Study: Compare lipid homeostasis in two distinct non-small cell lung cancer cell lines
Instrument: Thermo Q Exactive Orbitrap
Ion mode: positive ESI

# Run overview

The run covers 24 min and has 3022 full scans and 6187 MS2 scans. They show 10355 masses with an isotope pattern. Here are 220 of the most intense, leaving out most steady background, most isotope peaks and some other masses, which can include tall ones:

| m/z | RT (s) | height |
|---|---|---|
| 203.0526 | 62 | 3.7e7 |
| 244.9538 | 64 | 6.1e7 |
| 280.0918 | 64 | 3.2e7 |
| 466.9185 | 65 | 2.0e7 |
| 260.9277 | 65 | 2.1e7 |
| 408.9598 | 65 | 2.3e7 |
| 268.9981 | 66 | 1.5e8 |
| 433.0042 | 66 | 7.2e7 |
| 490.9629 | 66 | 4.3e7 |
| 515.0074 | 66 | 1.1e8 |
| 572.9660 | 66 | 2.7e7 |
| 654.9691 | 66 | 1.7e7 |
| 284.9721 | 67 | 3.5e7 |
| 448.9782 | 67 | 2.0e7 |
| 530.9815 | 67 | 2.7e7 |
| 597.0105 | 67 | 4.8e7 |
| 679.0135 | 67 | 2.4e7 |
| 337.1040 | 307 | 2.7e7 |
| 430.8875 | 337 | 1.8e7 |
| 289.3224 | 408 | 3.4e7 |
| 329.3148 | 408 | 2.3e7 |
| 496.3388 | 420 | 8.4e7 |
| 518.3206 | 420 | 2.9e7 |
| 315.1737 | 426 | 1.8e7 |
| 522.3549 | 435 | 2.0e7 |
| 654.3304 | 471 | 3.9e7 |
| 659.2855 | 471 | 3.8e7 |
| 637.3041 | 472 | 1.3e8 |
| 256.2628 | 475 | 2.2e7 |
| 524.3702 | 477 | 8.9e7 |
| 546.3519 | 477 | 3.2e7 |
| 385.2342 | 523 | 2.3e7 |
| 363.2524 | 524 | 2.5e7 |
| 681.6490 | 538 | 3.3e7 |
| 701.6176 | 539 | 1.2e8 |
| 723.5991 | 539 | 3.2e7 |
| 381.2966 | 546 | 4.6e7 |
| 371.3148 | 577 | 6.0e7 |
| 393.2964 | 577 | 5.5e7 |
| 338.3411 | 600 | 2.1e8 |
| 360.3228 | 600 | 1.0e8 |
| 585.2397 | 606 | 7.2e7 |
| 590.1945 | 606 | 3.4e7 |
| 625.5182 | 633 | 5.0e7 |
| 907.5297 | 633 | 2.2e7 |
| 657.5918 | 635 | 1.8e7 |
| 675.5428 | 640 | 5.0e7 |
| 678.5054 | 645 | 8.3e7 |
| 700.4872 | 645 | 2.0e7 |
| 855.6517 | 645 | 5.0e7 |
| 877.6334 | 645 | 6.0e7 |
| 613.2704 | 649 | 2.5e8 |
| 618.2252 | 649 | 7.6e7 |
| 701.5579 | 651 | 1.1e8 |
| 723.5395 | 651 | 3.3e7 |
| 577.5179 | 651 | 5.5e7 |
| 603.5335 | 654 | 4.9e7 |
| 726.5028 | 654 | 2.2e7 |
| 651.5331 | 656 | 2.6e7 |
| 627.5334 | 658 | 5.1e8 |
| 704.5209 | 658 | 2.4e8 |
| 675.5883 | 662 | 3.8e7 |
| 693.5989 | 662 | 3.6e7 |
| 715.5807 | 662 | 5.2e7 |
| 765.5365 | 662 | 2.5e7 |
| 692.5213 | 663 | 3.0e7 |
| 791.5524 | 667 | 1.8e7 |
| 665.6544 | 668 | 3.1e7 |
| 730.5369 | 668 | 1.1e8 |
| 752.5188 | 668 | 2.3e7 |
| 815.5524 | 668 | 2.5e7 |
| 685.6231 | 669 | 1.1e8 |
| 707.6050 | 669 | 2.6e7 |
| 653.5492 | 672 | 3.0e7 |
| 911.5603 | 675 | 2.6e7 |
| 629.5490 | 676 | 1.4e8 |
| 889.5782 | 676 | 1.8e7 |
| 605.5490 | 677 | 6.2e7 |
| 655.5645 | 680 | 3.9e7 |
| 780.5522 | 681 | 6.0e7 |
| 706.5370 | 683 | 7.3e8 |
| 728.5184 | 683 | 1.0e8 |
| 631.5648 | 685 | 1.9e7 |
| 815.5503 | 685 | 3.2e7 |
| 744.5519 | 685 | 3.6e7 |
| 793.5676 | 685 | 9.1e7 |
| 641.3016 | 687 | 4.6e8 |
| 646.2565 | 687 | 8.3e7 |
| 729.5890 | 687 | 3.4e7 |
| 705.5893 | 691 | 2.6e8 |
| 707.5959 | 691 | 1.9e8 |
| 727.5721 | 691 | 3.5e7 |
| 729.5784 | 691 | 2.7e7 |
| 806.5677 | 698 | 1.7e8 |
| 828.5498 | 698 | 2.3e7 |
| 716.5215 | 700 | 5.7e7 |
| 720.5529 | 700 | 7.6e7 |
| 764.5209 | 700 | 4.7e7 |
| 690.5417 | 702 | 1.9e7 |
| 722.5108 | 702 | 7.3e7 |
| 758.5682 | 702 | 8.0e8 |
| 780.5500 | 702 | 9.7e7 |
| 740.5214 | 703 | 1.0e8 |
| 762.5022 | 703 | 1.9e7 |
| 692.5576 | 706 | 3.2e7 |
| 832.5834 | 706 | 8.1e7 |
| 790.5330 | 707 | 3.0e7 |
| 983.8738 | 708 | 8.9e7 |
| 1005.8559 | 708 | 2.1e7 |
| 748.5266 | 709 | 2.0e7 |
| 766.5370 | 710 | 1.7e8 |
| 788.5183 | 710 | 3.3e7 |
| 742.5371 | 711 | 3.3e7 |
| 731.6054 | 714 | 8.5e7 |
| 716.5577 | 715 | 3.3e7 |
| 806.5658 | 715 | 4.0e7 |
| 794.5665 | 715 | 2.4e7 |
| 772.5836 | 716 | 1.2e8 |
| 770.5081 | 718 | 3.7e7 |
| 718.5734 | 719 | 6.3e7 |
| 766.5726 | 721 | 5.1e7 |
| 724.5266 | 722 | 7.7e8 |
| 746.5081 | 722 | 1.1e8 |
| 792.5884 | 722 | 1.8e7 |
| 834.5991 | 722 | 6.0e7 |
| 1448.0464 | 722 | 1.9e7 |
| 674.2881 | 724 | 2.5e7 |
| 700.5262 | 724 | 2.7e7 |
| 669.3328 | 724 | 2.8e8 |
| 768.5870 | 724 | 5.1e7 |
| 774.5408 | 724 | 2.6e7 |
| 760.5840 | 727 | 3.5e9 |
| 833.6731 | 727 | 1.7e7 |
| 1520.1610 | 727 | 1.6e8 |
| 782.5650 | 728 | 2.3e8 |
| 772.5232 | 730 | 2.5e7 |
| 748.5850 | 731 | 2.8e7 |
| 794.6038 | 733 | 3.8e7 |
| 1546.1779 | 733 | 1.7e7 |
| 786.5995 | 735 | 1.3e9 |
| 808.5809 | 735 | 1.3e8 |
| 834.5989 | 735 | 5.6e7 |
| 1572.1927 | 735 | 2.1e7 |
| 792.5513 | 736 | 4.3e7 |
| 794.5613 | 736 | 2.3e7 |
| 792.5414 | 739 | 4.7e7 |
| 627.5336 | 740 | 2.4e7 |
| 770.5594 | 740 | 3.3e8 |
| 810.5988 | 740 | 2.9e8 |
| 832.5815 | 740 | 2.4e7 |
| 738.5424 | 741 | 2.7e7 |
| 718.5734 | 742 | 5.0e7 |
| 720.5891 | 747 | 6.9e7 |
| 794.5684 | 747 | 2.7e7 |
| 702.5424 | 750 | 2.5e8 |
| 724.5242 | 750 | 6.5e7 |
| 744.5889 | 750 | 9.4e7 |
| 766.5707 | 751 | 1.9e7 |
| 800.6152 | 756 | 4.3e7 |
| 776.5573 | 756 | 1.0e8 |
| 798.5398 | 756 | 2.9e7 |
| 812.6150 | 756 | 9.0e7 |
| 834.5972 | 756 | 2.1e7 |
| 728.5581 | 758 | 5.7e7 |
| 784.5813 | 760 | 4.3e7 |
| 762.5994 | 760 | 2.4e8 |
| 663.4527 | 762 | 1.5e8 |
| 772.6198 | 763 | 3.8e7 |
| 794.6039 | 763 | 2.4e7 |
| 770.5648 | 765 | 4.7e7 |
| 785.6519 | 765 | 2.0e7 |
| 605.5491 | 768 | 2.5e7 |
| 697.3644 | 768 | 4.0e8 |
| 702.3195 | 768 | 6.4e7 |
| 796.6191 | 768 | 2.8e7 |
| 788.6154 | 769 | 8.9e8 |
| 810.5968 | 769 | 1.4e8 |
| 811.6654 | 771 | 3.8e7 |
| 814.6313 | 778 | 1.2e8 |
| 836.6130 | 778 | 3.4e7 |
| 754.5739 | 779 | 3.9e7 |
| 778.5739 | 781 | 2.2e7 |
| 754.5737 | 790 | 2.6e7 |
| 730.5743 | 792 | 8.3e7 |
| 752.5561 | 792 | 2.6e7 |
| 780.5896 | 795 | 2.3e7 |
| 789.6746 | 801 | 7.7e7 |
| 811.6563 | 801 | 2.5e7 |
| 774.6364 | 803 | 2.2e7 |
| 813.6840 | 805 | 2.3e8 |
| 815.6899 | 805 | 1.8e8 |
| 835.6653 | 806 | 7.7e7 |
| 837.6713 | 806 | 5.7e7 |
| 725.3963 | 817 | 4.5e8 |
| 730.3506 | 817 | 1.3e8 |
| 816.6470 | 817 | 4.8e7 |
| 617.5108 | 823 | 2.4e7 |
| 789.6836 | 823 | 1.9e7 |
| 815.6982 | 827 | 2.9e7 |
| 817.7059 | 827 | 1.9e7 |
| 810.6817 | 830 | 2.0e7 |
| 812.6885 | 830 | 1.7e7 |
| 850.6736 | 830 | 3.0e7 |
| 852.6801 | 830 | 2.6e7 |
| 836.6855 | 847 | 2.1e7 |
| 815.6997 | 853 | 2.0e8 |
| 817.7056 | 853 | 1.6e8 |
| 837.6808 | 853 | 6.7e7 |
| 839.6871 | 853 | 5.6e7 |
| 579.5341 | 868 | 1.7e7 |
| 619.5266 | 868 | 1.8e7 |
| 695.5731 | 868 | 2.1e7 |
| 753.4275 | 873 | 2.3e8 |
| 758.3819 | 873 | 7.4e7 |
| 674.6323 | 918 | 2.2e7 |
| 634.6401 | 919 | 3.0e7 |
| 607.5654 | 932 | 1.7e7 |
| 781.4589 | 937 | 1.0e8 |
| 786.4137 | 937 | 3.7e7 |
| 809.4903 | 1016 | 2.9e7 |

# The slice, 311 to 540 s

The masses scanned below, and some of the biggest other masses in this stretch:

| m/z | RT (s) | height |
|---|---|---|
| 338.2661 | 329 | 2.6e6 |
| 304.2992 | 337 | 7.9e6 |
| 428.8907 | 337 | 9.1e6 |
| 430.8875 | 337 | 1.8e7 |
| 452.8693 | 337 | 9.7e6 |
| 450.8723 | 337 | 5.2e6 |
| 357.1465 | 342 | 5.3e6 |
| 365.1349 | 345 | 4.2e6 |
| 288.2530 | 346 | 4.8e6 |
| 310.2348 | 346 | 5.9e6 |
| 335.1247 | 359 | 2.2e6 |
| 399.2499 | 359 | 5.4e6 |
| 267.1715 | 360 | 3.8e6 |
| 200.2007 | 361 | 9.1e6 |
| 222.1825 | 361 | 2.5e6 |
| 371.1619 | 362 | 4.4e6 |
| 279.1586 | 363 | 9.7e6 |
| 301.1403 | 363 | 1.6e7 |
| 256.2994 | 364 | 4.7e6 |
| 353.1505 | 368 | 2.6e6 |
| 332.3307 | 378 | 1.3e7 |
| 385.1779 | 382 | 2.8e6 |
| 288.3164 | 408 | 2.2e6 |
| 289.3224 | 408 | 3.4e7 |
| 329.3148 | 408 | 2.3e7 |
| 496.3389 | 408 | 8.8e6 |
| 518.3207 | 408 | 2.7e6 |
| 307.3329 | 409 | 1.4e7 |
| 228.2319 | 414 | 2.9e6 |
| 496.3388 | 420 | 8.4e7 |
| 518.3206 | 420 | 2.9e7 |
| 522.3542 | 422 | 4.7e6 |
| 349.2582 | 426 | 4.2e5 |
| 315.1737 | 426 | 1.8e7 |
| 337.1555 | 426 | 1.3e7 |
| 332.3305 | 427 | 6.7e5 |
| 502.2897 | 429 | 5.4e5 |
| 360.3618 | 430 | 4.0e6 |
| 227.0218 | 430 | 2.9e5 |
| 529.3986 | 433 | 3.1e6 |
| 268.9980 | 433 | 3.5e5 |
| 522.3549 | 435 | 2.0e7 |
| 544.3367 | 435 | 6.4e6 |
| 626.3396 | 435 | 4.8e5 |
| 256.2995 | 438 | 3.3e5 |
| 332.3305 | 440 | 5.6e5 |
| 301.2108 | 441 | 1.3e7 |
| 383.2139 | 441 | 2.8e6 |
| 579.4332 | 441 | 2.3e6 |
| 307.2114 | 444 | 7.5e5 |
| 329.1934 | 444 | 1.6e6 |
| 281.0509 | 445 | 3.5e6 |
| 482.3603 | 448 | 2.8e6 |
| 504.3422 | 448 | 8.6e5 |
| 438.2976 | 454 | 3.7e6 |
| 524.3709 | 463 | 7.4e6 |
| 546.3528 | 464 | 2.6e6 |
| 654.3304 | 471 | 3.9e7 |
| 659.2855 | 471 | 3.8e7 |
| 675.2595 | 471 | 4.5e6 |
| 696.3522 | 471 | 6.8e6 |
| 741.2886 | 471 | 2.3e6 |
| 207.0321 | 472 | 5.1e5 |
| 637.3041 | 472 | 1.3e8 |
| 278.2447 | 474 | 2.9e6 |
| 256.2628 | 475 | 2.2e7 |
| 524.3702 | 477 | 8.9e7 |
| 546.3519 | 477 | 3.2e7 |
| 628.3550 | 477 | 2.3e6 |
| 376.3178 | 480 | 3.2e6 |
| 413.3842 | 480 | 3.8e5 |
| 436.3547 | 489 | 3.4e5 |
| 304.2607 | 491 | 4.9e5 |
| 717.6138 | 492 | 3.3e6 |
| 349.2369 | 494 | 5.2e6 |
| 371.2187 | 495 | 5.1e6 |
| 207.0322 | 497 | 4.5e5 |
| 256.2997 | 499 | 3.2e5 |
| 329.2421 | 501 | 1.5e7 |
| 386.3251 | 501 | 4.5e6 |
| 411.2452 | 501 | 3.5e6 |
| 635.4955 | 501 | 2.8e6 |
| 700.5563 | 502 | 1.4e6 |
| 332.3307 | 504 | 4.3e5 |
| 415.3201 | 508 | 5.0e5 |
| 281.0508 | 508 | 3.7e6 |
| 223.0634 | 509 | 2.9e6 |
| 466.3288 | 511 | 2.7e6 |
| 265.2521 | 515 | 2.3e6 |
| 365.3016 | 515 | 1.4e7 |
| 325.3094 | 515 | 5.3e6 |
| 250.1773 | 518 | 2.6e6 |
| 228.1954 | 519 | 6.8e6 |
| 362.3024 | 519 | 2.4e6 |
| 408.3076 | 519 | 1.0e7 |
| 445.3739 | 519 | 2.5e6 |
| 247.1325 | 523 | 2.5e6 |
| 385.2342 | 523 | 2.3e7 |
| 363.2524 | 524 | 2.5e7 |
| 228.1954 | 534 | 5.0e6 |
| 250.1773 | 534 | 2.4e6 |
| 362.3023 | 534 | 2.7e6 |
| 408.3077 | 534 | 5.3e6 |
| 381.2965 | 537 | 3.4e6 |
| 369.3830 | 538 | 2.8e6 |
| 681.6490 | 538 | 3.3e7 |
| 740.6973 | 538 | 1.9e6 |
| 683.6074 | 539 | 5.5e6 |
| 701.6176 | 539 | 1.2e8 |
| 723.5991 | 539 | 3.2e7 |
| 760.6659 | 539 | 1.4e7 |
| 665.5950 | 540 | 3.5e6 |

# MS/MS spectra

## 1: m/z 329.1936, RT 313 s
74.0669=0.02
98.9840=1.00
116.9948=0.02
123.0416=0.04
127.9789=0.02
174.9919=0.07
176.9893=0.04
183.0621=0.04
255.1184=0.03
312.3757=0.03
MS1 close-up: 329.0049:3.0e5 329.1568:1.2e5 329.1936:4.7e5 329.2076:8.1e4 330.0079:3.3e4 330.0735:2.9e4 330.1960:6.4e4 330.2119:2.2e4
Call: Ranked ion formulas (unconfirmed): C15H30NaO6+ 0.09. The spectrum may be mixed.

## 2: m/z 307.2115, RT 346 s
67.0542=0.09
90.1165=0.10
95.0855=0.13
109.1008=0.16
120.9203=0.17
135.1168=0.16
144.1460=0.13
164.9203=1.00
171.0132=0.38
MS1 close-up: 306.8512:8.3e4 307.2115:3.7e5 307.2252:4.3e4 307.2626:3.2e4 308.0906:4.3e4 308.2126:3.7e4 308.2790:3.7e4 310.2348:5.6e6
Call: Fragments with one fitting formula: 95.0855 C7H11+, 67.0542 C5H7+.

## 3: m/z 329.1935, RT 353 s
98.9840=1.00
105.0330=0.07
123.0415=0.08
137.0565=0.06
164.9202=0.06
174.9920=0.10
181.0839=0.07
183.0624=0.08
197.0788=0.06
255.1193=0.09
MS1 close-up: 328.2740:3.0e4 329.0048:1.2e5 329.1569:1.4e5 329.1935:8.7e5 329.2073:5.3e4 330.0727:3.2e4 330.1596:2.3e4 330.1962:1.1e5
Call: Ranked ion formulas (unconfirmed): C15H30NaO6+ 0.10.

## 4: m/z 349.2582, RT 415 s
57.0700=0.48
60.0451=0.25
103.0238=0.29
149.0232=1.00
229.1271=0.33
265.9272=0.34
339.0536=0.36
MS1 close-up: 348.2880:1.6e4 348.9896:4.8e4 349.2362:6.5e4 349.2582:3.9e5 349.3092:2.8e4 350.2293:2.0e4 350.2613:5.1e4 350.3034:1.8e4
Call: Tentative composition C18H37O6+. Some main peaks are unassigned, so the spectrum may be mixed.

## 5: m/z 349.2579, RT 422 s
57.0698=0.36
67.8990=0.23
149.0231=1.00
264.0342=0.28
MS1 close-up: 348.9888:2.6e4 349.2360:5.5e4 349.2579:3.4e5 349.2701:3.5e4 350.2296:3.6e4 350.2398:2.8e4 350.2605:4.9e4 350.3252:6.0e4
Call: Ion formula C18H37O6+; adduct and structure open.

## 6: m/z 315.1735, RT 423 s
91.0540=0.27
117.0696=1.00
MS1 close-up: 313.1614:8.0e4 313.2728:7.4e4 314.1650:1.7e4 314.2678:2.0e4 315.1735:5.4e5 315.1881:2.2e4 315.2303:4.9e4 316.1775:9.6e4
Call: Tentative composition C23H23O+. Estimated probability 0.78.
Peaks:
117.0696 = C9H9+
91.0540 = C7H7+

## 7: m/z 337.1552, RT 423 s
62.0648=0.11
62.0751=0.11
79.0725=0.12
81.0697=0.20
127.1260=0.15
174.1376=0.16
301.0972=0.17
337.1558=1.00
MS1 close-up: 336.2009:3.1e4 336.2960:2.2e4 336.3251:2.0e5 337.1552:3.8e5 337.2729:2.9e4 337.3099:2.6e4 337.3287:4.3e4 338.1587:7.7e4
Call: Tentative composition C23H22NaO+. Another ion of the same compound would help confirm this.

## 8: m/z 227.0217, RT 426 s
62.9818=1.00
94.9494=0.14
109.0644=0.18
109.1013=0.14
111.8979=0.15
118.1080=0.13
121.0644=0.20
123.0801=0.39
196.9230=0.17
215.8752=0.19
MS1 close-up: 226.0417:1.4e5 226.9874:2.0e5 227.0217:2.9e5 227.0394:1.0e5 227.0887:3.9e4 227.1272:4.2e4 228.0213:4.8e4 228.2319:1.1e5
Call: Unknown. The spectrum may be mixed.

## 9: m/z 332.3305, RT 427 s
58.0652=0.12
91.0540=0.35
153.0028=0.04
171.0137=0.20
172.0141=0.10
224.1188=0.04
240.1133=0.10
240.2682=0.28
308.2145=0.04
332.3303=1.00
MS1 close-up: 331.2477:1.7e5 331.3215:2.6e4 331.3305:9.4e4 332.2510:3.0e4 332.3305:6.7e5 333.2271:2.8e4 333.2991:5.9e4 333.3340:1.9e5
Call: [M]+ of C23H42N; a weak lead is Benzyl-dimethyl-tetradecylammonium, CCCCCCCCCCCCCC[N+](C)(C)Cc1ccccc1 or something close to it. Estimated probability 0.62. Likely class: Benzene and substituted derivatives.
Peaks:
332.3303 = precursor
240.2682 = C16H34N+ (loss of C7H8)
91.0540 = C7H7+
58.0652 = C3H8N+

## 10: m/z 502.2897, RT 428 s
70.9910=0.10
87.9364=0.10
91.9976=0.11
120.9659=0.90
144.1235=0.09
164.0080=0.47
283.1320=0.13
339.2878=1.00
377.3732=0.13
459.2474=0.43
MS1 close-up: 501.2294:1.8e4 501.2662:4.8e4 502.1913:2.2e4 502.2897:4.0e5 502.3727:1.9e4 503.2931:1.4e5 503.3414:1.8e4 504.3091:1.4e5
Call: Ion C23H46NNaO7P+, likely [M+Na]+ of C23H46NO7P; structure open. Estimated probability 0.93. Likely class: Glycerophospholipids. This scan alone may not settle the call.
Peaks:
459.2474 = C21H41NaO7P+ (loss of C2H5N)
339.2878 = C21H39O3+
164.0080 = C2H8NNaO4P+
91.9976 = CH2NO4+

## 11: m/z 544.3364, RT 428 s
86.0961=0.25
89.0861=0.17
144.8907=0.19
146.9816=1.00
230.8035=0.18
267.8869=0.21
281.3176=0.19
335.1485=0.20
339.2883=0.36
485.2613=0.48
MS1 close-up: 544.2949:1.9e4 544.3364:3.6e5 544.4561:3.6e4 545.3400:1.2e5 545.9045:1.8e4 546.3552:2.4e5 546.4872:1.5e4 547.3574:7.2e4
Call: Tentatively the lipid LPC 18:1 (C26H52NO7P, [M+Na]+). Estimated probability 0.52.
Peaks:
485.2613 = C23H43NaO7P+ (loss of C3H9N)
339.2883 = C21H39O3+
146.9816 = C2H5NaO4P+
86.0961 = C5H12N+

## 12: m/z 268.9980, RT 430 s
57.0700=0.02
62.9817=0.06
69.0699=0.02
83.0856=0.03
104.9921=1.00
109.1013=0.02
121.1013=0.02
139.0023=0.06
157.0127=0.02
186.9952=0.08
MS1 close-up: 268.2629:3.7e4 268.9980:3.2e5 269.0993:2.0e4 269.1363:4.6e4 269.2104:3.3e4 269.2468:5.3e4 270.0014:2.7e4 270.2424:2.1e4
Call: Probably not a sample metabolite as such: salt cluster ion, C6H9O6Na4+. Estimated probability 0.97.

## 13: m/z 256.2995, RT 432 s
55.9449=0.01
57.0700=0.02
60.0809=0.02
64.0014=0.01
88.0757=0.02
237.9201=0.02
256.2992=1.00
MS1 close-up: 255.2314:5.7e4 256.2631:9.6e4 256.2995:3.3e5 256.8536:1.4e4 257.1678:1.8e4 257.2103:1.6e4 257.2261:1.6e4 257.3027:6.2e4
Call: [M]+ of C17H38N; a weak lead is Trimethyltetradecylammonium, CCCCCCCCCCCCCC[N+](C)(C)C or something close to it.

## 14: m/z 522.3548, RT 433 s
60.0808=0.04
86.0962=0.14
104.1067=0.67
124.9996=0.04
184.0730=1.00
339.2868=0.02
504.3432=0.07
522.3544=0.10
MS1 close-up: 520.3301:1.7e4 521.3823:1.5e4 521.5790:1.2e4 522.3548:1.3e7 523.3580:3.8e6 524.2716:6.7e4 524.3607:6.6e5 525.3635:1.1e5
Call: Elutes with scan 11, and the two masses fit one molecule, C26H52NO7P, as [M+Na]+ there and [M+H]+ here. Fragments are those of a lysophosphatidylcholine. Mass fits LPC 18:1, C26H52NO7P, as [M+H]+.
Peaks:
522.3544 = precursor
504.3432 = C26H51NO6P+ (loss of H2O)
184.0730 = C5H15NO4P+
124.9996 = C2H6O4P+
104.1067 = C5H14NO+
86.0962 = C5H12N+
60.0808 = C3H10N+

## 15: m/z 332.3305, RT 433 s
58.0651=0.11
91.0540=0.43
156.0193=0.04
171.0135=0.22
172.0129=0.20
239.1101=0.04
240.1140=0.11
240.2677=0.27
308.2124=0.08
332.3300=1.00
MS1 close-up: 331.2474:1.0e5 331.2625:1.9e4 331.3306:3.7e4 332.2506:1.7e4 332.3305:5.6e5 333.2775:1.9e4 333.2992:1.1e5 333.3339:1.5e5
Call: [M]+ of C23H42N; a weak lead is Benzyl-dimethyl-tetradecylammonium, CCCCCCCCCCCCCC[N+](C)(C)Cc1ccccc1 or something close to it. Estimated probability 0.62. Likely class: Benzene and substituted derivatives.
Peaks:
332.3300 = precursor
240.2677 = C16H34N+ (loss of C7H8)
91.0540 = C7H7+
58.0651 = C3H8N+

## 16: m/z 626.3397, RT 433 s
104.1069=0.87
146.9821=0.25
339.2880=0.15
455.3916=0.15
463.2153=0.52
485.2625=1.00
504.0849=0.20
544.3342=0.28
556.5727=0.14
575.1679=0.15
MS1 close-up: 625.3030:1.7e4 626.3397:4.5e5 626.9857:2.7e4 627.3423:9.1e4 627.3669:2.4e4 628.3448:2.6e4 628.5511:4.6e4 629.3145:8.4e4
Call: Fragments with one fitting formula: 104.1069 C5H14NO+. Possible markers: 104.1069 (choline).

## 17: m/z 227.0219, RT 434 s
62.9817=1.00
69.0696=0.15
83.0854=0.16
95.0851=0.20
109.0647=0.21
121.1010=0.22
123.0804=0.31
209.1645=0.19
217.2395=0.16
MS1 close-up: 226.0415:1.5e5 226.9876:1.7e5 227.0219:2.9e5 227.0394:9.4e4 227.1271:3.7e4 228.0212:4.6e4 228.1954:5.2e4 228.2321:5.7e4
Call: Fragments with one fitting formula: 69.0696 C5H9+. The spectrum may be mixed.

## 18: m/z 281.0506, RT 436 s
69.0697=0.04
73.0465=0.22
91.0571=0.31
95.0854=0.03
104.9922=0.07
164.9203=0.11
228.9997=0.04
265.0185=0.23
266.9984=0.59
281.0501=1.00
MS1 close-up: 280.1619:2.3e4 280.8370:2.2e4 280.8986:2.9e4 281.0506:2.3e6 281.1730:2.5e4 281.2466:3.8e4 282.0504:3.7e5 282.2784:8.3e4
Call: Likely siloxane background ion. Estimated probability 0.95.

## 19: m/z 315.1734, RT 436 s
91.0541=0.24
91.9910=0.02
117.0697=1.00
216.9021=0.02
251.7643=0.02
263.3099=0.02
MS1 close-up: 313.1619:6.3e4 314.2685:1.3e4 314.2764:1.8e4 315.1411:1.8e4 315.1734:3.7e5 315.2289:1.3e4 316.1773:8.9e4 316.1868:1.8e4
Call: Tentative composition C23H23O+. This scan alone may not settle the call. Estimated probability 0.76.
Peaks:
117.0697 = C9H9+
91.0541 = C7H7+

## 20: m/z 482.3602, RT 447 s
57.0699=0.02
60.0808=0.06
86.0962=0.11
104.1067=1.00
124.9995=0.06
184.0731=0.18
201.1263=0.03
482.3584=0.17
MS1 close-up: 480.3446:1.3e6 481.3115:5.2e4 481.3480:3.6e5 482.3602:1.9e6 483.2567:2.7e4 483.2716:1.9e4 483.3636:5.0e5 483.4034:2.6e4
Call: [M+H]+ of LPC O-16:0, C24H52NO6P; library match, given at the level the spectrum supports. Branching and the place of the chain on the backbone are not determined. Class: ether lysophosphatidylcholine.
Peaks:
482.3584 = precursor
184.0731 = C5H15NO4P+
124.9995 = C2H6O4P+
104.1067 = C5H14NO+
86.0962 = C5H12N+
60.0808 = C3H10N+
57.0699 = C4H9+

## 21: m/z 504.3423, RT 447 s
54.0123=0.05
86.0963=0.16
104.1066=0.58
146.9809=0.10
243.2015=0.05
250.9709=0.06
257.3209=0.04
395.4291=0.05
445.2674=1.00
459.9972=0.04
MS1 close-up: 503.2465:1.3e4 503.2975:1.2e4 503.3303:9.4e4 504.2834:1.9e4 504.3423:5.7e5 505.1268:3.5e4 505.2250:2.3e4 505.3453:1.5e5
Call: Elutes with scan 20, and the two masses fit one molecule, C24H52NO6P, as [M+H]+ there and [M+Na]+ here. Tentatively the lipid LPC O-16:0 (C24H52NO6P, [M+Na]+). Estimated probability 0.63.
Peaks:
445.2674 = C21H43NaO6P+ (loss of C3H9N)
146.9809 = C2H5NaO4P+
104.1066 = C5H14NO+
86.0963 = C5H12N+

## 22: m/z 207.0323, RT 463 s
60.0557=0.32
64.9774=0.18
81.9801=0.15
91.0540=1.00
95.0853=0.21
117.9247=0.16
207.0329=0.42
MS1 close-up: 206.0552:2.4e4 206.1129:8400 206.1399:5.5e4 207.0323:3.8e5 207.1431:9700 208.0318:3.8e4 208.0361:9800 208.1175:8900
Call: Fragments with one fitting formula: 91.0540 C7H7+. Possible markers: 91.0540 (benzyl or tropylium).

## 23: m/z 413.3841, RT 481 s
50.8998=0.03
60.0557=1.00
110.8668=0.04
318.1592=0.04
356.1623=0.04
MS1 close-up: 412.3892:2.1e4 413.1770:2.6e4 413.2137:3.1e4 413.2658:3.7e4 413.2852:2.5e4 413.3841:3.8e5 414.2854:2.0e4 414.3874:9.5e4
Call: Ranked ion formulas (unconfirmed): C23H49N4O2+ 0.48.

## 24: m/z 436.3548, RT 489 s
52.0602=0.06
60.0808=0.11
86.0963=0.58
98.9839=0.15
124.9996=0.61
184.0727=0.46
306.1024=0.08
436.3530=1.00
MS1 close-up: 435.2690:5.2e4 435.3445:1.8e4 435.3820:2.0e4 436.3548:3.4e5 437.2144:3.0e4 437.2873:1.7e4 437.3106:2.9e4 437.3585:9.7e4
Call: [M+H]+ of C23H50NO4P; a weak lead is 2-[hydroxy(octadecoxy)phosphoryl]oxyethyl-trimethylazanium, CCCCCCCCCCCCCCCCCCOP(=O)([O-])OCC[N+](C)(C)C or something close to it. Estimated probability 0.69.
Peaks:
436.3530 = precursor
184.0727 = C5H15NO4P+
124.9996 = C2H6O4P+
98.9839 = H4O4P+
86.0963 = C5H12N+
60.0808 = C3H10N+

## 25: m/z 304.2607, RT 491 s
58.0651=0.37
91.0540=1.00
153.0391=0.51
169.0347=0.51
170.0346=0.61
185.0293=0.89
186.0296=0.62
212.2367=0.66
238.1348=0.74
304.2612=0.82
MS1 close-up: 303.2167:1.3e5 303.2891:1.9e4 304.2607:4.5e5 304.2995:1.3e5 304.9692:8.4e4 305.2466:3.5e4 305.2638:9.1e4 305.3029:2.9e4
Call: Fragments with one fitting formula: 91.0540 C7H7+, 58.0651 C3H8N+. Possible markers: 91.0540 (benzyl or tropylium).

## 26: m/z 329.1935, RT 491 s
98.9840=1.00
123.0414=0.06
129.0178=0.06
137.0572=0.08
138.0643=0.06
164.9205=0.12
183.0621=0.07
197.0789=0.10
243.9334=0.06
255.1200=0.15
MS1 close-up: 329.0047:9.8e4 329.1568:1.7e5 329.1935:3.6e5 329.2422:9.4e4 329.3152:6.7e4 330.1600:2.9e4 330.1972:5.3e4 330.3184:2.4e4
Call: Ranked ion formulas (unconfirmed): C15H30NaO6+ 0.09. The spectrum may be mixed.

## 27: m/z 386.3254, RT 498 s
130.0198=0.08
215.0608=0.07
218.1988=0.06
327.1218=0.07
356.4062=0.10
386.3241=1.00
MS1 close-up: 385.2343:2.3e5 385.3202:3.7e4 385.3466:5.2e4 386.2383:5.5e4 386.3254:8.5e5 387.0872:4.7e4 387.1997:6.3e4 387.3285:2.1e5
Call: Tentative composition C22H44NO4+.

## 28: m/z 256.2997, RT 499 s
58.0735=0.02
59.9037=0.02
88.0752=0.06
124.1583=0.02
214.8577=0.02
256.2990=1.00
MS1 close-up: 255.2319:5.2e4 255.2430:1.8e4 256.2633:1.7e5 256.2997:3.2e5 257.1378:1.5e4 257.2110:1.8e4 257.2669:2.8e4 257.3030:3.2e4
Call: Tentative composition C17H38N+.

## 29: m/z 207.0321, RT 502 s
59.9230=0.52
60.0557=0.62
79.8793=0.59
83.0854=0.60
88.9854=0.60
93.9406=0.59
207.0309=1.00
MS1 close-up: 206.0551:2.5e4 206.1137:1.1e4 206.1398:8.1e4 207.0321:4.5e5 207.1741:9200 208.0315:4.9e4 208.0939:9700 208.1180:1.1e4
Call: Likely inorganic or metal-containing ion. Estimated probability 0.65.

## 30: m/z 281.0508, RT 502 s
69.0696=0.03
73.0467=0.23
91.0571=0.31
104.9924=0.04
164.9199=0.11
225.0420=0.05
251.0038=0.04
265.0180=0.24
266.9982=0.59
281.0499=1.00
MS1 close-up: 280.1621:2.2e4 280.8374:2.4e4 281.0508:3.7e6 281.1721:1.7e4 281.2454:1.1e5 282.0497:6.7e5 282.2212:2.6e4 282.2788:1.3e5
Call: Likely siloxane background ion. Estimated probability 0.95.

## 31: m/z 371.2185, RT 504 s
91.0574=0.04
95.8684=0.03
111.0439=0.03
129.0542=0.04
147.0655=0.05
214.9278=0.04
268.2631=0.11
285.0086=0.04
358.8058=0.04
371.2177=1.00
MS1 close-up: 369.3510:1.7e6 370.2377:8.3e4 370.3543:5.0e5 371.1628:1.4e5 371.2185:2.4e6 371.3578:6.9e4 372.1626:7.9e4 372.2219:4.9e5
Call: Ion formula C21H32NaO4+; adduct and structure open. Another ion of the same compound would help confirm this.

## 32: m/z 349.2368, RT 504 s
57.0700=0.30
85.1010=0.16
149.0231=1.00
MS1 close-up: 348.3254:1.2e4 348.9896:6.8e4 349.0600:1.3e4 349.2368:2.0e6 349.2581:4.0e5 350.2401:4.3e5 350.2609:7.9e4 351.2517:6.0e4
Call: [M+H]+ of C21H32O4; a weak lead is 2-O-(8-methylnonyl) 1-O-propyl benzene-1,2-dicarboxylate, CCCOC(=O)c1ccccc1C(=O)OCCCCCCCC(C)C or something close to it. Estimated probability 0.52.
Peaks:
149.0231 = C8H5O3+
85.1010 = C6H13+
57.0700 = C4H9+

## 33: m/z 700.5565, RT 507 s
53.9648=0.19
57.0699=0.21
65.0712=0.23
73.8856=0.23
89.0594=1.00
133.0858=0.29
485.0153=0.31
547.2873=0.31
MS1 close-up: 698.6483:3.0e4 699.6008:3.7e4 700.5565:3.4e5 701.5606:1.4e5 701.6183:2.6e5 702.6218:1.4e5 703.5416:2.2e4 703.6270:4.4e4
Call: Ion C36H78NO11+, likely [M+NH4]+ of C36H74O11; structure open. Estimated probability 0.72.
Candidates for C36H74O11 [M+NH4]+, with the chance of each:
CCCCCCCCCCCCCCCCOCCOCCOCCOCCOCCOCCOCCOCCOCCOCCO, p=42%
CCCCCCCCOCCOCCOCCOCCOCCOCCOCCOCCOCCOCCOCCCCCCCC, p=4%
CCCCCCCCCCOCCOCCOCCOCCOCCOCCOCCOCCOCCOCCOCCCCCC, p=3%
something else, p=51%
Peaks:
133.0858 = C6H13O3+
89.0594 = C4H9O2+
57.0699 = C4H9+

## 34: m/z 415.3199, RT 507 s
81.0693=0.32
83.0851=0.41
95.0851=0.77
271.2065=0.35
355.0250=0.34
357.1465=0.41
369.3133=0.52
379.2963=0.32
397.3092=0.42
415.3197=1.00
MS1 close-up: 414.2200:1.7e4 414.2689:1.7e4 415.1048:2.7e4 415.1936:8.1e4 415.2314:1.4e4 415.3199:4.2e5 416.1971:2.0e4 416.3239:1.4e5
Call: Ion formula C27H43O3+; adduct and structure open.

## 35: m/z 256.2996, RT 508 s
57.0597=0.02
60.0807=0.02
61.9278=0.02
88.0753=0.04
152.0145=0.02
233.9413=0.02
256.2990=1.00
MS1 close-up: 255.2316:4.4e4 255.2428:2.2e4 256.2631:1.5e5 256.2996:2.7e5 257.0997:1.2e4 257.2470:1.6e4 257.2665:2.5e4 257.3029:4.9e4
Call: Tentative composition C17H38N+.

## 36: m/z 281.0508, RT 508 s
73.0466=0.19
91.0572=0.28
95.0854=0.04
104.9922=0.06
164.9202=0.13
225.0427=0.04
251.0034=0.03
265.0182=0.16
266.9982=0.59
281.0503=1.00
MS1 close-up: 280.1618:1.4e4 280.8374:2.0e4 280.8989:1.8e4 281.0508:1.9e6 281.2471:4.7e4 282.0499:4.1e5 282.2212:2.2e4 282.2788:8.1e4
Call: Likely siloxane background ion. Estimated probability 0.95.

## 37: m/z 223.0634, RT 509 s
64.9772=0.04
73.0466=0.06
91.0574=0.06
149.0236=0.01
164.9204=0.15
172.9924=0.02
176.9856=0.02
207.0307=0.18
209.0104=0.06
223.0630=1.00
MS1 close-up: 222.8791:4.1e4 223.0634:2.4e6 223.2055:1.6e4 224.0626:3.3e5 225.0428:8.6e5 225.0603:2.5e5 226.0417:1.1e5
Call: Likely siloxane background ion. Estimated probability 0.95.

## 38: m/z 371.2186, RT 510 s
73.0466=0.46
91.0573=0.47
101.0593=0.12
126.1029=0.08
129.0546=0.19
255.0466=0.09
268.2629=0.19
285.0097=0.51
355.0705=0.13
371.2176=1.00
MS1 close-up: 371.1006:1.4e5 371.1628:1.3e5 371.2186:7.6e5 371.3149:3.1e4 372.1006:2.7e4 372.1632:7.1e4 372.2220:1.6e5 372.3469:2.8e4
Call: Elutes with scan 32, and the two masses fit one molecule, C21H32O4, as [M+H]+ there and [M+Na]+ here. That would make the ion C21H32NaO4+.

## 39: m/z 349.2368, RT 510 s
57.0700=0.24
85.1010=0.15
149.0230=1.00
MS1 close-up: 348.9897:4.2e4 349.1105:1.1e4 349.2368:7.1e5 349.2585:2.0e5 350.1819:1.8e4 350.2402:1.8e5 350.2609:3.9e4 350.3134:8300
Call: [M+H]+ of C21H32O4; a weak lead is 2-O-(8-methylnonyl) 1-O-propyl benzene-1,2-dicarboxylate, CCCOC(=O)c1ccccc1C(=O)OCCCCCCCC(C)C or something close to it. Estimated probability 0.52. Likely class: Benzene and substituted derivatives.
Peaks:
149.0230 = C8H5O3+
85.1010 = C6H13+
57.0700 = C4H9+

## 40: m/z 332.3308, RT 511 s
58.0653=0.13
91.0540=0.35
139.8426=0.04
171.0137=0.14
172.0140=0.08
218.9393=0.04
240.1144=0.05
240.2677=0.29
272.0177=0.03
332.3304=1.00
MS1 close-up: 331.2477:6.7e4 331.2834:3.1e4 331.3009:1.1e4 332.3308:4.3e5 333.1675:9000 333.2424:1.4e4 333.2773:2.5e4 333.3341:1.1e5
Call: [M]+ of C23H42N; a weak lead is Benzyl-dimethyl-tetradecylammonium, CCCCCCCCCCCCCC[N+](C)(C)Cc1ccccc1 or something close to it. Estimated probability 0.60.
Peaks:
332.3304 = precursor
240.2677 = C16H34N+ (loss of C7H8)
91.0540 = C7H7+
58.0653 = C3H8N+

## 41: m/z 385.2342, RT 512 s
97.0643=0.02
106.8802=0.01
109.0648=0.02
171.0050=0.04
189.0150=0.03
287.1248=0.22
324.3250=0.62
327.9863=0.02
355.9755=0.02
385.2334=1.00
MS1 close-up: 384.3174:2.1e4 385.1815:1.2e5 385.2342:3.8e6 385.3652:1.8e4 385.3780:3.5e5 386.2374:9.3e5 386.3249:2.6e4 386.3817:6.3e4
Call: Ion C22H34NaO4+, likely [M+Na]+ of C22H34O4; structure open.

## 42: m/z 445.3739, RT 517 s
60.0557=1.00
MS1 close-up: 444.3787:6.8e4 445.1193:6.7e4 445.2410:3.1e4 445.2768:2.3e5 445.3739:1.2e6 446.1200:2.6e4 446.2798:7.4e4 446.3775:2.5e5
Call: Ranked ion formulas (unconfirmed): C23H49N4O4+ 0.11.

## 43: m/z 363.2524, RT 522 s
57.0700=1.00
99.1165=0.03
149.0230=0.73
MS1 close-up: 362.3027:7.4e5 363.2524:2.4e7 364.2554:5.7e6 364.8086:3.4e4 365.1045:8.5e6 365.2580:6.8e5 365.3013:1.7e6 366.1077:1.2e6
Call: Comes out with scan 41, and together they fit one molecule, C22H34O4, as [M+Na]+ there and [M+H]+ here. [M+H]+ of C22H34O4; a weak lead is Diheptyl phthalate, CCCCCCCOC(=O)c1ccccc1C(=O)OCCCCCCC or something close to it. Estimated probability 0.65. Likely class: Benzene and substituted derivatives.
Peaks:
149.0230 = C8H5O3+
57.0700 = C4H9+

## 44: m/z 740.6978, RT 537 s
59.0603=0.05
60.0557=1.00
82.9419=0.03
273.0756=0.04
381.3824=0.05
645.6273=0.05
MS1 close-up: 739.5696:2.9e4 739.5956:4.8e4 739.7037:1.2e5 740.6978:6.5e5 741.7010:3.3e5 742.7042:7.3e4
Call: Ranked ion formulas (unconfirmed): C43H90N5O4+ 0.25. Fragments with one fitting formula: 59.0603 C2H7N2+.

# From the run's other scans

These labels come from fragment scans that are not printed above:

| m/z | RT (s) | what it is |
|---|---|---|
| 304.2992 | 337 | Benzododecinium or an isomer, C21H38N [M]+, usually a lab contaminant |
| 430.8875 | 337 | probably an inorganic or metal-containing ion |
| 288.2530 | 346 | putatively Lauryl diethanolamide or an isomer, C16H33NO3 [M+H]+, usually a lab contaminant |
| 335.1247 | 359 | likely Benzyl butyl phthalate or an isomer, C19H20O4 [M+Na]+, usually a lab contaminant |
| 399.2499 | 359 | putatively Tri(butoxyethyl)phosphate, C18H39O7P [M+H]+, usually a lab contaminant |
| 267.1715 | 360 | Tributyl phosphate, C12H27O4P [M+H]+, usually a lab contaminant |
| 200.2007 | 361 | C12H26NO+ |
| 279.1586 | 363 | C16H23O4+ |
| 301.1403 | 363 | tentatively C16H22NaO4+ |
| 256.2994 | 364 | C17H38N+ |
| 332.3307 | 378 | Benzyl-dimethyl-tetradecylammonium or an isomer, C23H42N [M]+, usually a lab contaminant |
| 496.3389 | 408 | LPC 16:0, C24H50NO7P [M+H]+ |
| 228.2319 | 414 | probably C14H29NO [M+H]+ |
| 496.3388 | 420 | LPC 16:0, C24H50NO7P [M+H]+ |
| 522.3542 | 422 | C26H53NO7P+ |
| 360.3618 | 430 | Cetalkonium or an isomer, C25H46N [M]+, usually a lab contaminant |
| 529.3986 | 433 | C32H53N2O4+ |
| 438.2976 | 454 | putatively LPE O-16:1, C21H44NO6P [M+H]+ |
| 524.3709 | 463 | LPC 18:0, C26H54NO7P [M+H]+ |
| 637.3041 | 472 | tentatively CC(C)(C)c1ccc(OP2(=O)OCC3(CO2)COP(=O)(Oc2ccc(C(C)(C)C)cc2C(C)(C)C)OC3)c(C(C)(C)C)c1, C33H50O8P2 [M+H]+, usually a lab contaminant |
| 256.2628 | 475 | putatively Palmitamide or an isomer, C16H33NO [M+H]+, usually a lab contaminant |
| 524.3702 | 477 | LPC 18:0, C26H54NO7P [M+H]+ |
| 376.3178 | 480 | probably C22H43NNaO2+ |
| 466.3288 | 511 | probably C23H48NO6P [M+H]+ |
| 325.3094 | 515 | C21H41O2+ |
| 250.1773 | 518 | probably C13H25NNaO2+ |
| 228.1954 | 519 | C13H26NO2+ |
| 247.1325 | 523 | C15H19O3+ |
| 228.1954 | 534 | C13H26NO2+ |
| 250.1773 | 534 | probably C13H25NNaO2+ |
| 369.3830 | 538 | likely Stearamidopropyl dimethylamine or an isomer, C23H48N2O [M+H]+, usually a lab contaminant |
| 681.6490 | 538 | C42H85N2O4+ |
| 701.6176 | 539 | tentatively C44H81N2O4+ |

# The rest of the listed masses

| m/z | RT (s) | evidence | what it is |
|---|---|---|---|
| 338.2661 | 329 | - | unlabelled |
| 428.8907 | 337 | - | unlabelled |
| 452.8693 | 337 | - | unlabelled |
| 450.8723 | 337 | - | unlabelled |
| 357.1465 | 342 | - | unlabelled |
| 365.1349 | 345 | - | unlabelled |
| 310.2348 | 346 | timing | probably [M+Na]+ of the molecule that gives 288.2530 (putatively Lauryl diethanolamide or an isomer), usually a lab contaminant |
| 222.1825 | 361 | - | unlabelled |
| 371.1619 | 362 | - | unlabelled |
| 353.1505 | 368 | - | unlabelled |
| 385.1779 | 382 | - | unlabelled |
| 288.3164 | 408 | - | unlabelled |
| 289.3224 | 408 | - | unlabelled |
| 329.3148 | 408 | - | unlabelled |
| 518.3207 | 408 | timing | probably [M+Na]+ of the molecule that gives 496.3389 (LPC 16:0) |
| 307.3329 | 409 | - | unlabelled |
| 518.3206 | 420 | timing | probably [M+Na]+ of the molecule that gives 496.3388 (LPC 16:0) |
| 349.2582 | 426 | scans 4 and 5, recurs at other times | tentatively C18H37O6+ (the spectrum may be mixed) (perhaps background, or a peak's tail) |
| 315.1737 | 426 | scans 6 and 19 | tentatively C23H23O+ |
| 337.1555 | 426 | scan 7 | tentatively C23H22NaO+ |
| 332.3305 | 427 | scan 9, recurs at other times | tentatively Benzyl-dimethyl-tetradecylammonium or an isomer, C23H42N [M]+, usually a lab contaminant (perhaps background, or a peak's tail) |
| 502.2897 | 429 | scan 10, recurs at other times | probably C23H46NO7P [M+Na]+ (perhaps background, or a peak's tail) |
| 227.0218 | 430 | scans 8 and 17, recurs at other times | unlabelled (perhaps background, or a peak's tail) |
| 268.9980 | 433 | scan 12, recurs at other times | probably a salt cluster ion (perhaps background, or a peak's tail) |
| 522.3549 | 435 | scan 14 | LPC 18:1, C26H52NO7P [M+H]+ |
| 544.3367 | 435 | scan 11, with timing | probably [M+Na]+ of the molecule that gives 522.3549 (LPC 18:1) |
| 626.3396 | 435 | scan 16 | unlabelled |
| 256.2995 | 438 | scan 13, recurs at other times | tentatively Trimethyltetradecylammonium or an isomer, C17H38N [M]+, usually a lab contaminant (perhaps background, or a peak's tail) |
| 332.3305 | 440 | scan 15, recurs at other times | tentatively Benzyl-dimethyl-tetradecylammonium or an isomer, C23H42N [M]+, usually a lab contaminant (perhaps background, or a peak's tail) |
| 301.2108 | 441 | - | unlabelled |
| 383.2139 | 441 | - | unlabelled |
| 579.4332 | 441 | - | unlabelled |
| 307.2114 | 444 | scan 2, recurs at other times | unlabelled (perhaps background, or a peak's tail) |
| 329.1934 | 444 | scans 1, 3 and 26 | unlabelled |
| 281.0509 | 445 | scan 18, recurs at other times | probably a siloxane background ion (perhaps background, or a peak's tail) |
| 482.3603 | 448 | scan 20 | putatively LPC O-16:0, C24H52NO6P [M+H]+ |
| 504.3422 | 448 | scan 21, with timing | probably [M+Na]+ of the molecule that gives 482.3603 (putatively LPC O-16:0) |
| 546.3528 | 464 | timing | probably [M+Na]+ of the molecule that gives 524.3709 (LPC 18:0) |
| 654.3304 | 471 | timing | probably [M+NH4]+ of the molecule that gives 637.3041 (C33H50O8P2), usually a lab contaminant |
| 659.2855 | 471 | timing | probably [M+Na]+ of the molecule that gives 637.3041 (C33H50O8P2), usually a lab contaminant |
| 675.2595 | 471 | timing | probably [M+K]+ of the molecule that gives 637.3041 (C33H50O8P2), usually a lab contaminant |
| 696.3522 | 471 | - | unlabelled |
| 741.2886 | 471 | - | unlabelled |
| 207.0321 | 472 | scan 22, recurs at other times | unlabelled (perhaps background, or a peak's tail) |
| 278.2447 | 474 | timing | probably [M+Na]+ of the molecule that gives 256.2628 (putatively Palmitamide or an isomer), usually a lab contaminant |
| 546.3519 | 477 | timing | probably [M+Na]+ of the molecule that gives 524.3702 (LPC 18:0) |
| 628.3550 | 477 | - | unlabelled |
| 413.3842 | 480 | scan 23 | unlabelled |
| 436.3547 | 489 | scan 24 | tentatively 2-[hydroxy(octadecoxy)phosphoryl]oxyethyl-trimethylazanium or an isomer, C23H50NO4P [M+H]+, usually a lab contaminant |
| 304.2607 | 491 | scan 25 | unlabelled |
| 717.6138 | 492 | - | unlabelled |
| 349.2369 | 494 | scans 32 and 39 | tentatively 2-O-(8-methylnonyl) 1-O-propyl benzene-1,2-dicarboxylate or an isomer, C21H32O4 [M+H]+, usually a lab contaminant |
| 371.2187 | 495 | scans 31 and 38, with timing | probably [M+Na]+ of the molecule that gives 349.2369 (C21H32O4), usually a lab contaminant |
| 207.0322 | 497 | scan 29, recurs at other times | probably an inorganic or metal-containing ion (perhaps background, or a peak's tail) |
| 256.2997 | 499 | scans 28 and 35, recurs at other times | tentatively C17H38N+ (perhaps background, or a peak's tail) |
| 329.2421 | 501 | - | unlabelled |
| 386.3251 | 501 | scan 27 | tentatively C22H44NO4+ |
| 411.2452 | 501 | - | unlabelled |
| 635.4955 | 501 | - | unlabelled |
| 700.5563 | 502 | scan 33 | probably C36H74O11 [M+NH4]+ |
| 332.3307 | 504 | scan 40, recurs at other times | tentatively Benzyl-dimethyl-tetradecylammonium or an isomer, C23H42N [M]+, usually a lab contaminant (perhaps background, or a peak's tail) |
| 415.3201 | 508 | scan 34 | probably C27H43O3+ |
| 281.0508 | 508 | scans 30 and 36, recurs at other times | probably a siloxane background ion (perhaps background, or a peak's tail) |
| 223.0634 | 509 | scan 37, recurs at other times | probably a siloxane background ion (perhaps background, or a peak's tail) |
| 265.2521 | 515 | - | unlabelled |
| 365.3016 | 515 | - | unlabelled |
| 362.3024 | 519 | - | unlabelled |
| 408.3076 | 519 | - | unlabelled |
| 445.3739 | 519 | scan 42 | unlabelled |
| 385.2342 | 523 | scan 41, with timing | probably [M+Na]+ of the molecule that gives 363.2524 (tentatively Diheptyl phthalate or an isomer), usually a lab contaminant |
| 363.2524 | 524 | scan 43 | tentatively Diheptyl phthalate or an isomer, C22H34O4 [M+H]+, usually a lab contaminant |
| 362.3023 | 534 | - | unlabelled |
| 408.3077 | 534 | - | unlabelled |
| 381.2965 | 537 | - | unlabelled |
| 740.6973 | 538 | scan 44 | unlabelled |
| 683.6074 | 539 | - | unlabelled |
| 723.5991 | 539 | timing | probably [M+Na]+ of the molecule that gives 701.6176 (tentatively C44H80N2O4) |
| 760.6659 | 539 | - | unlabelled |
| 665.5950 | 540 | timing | probably [M+H-2H2O]+ of the molecule that gives 701.6176 (tentatively C44H80N2O4) |

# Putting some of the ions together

- At 346 s, 2 masses probably come from one molecule, putatively Lauryl diethanolamide or an isomer (C16H33NO3), usually a lab contaminant: 288.2530 [M+H]+ and 310.2348 [M+Na]+.
- At 408 s, 2 masses probably come from one molecule, LPC 16:0 (C24H50NO7P): 496.3389 [M+H]+ and 518.3207 [M+Na]+.
- At 420 s, 2 masses probably come from one molecule, LPC 16:0 (C24H50NO7P): 496.3388 [M+H]+ and 518.3206 [M+Na]+.
- At 435 s, 2 masses probably come from one molecule, LPC 18:1 (C26H52NO7P): 522.3549 [M+H]+ and 544.3367 [M+Na]+.
- At 448 s, 2 masses probably come from one molecule, putatively LPC O-16:0 (C24H52NO6P): 482.3603 [M+H]+ and 504.3422 [M+Na]+.
- At 463 s, 2 masses probably come from one molecule, LPC 18:0 (C26H54NO7P): 524.3709 [M+H]+ and 546.3528 [M+Na]+.
- At 472 s, 4 masses probably come from one molecule, tentatively CC(C)(C)c1ccc(OP2(=O)OCC3(CO2)COP(=O)(Oc2ccc(C(C)(C)C)cc2C(C)(C)C)OC3)c(C(C)(C)C)c1 (C33H50O8P2), usually a lab contaminant: 637.3041 [M+H]+, 659.2855 [M+Na]+, 654.3304 [M+NH4]+ and 675.2595 [M+K]+.
- At 475 s, 2 masses probably come from one molecule, putatively Palmitamide or an isomer (C16H33NO), usually a lab contaminant: 256.2628 [M+H]+ and 278.2447 [M+Na]+.
- At 477 s, 2 masses probably come from one molecule, LPC 18:0 (C26H54NO7P): 524.3702 [M+H]+ and 546.3519 [M+Na]+.
- At 494 s, 2 masses probably come from one molecule, tentatively 2-O-(8-methylnonyl) 1-O-propyl benzene-1,2-dicarboxylate or an isomer (C21H32O4), usually a lab contaminant: 349.2369 [M+H]+ and 371.2187 [M+Na]+.
- At 524 s, 2 masses probably come from one molecule, tentatively Diheptyl phthalate or an isomer (C22H34O4), usually a lab contaminant: 363.2524 [M+H]+ and 385.2342 [M+Na]+.
- At 539 s, 3 masses probably come from one molecule, C44H80N2O4: 701.6176 [M+H]+, 723.5991 [M+Na]+ and 665.5950 [M+H-2H2O]+.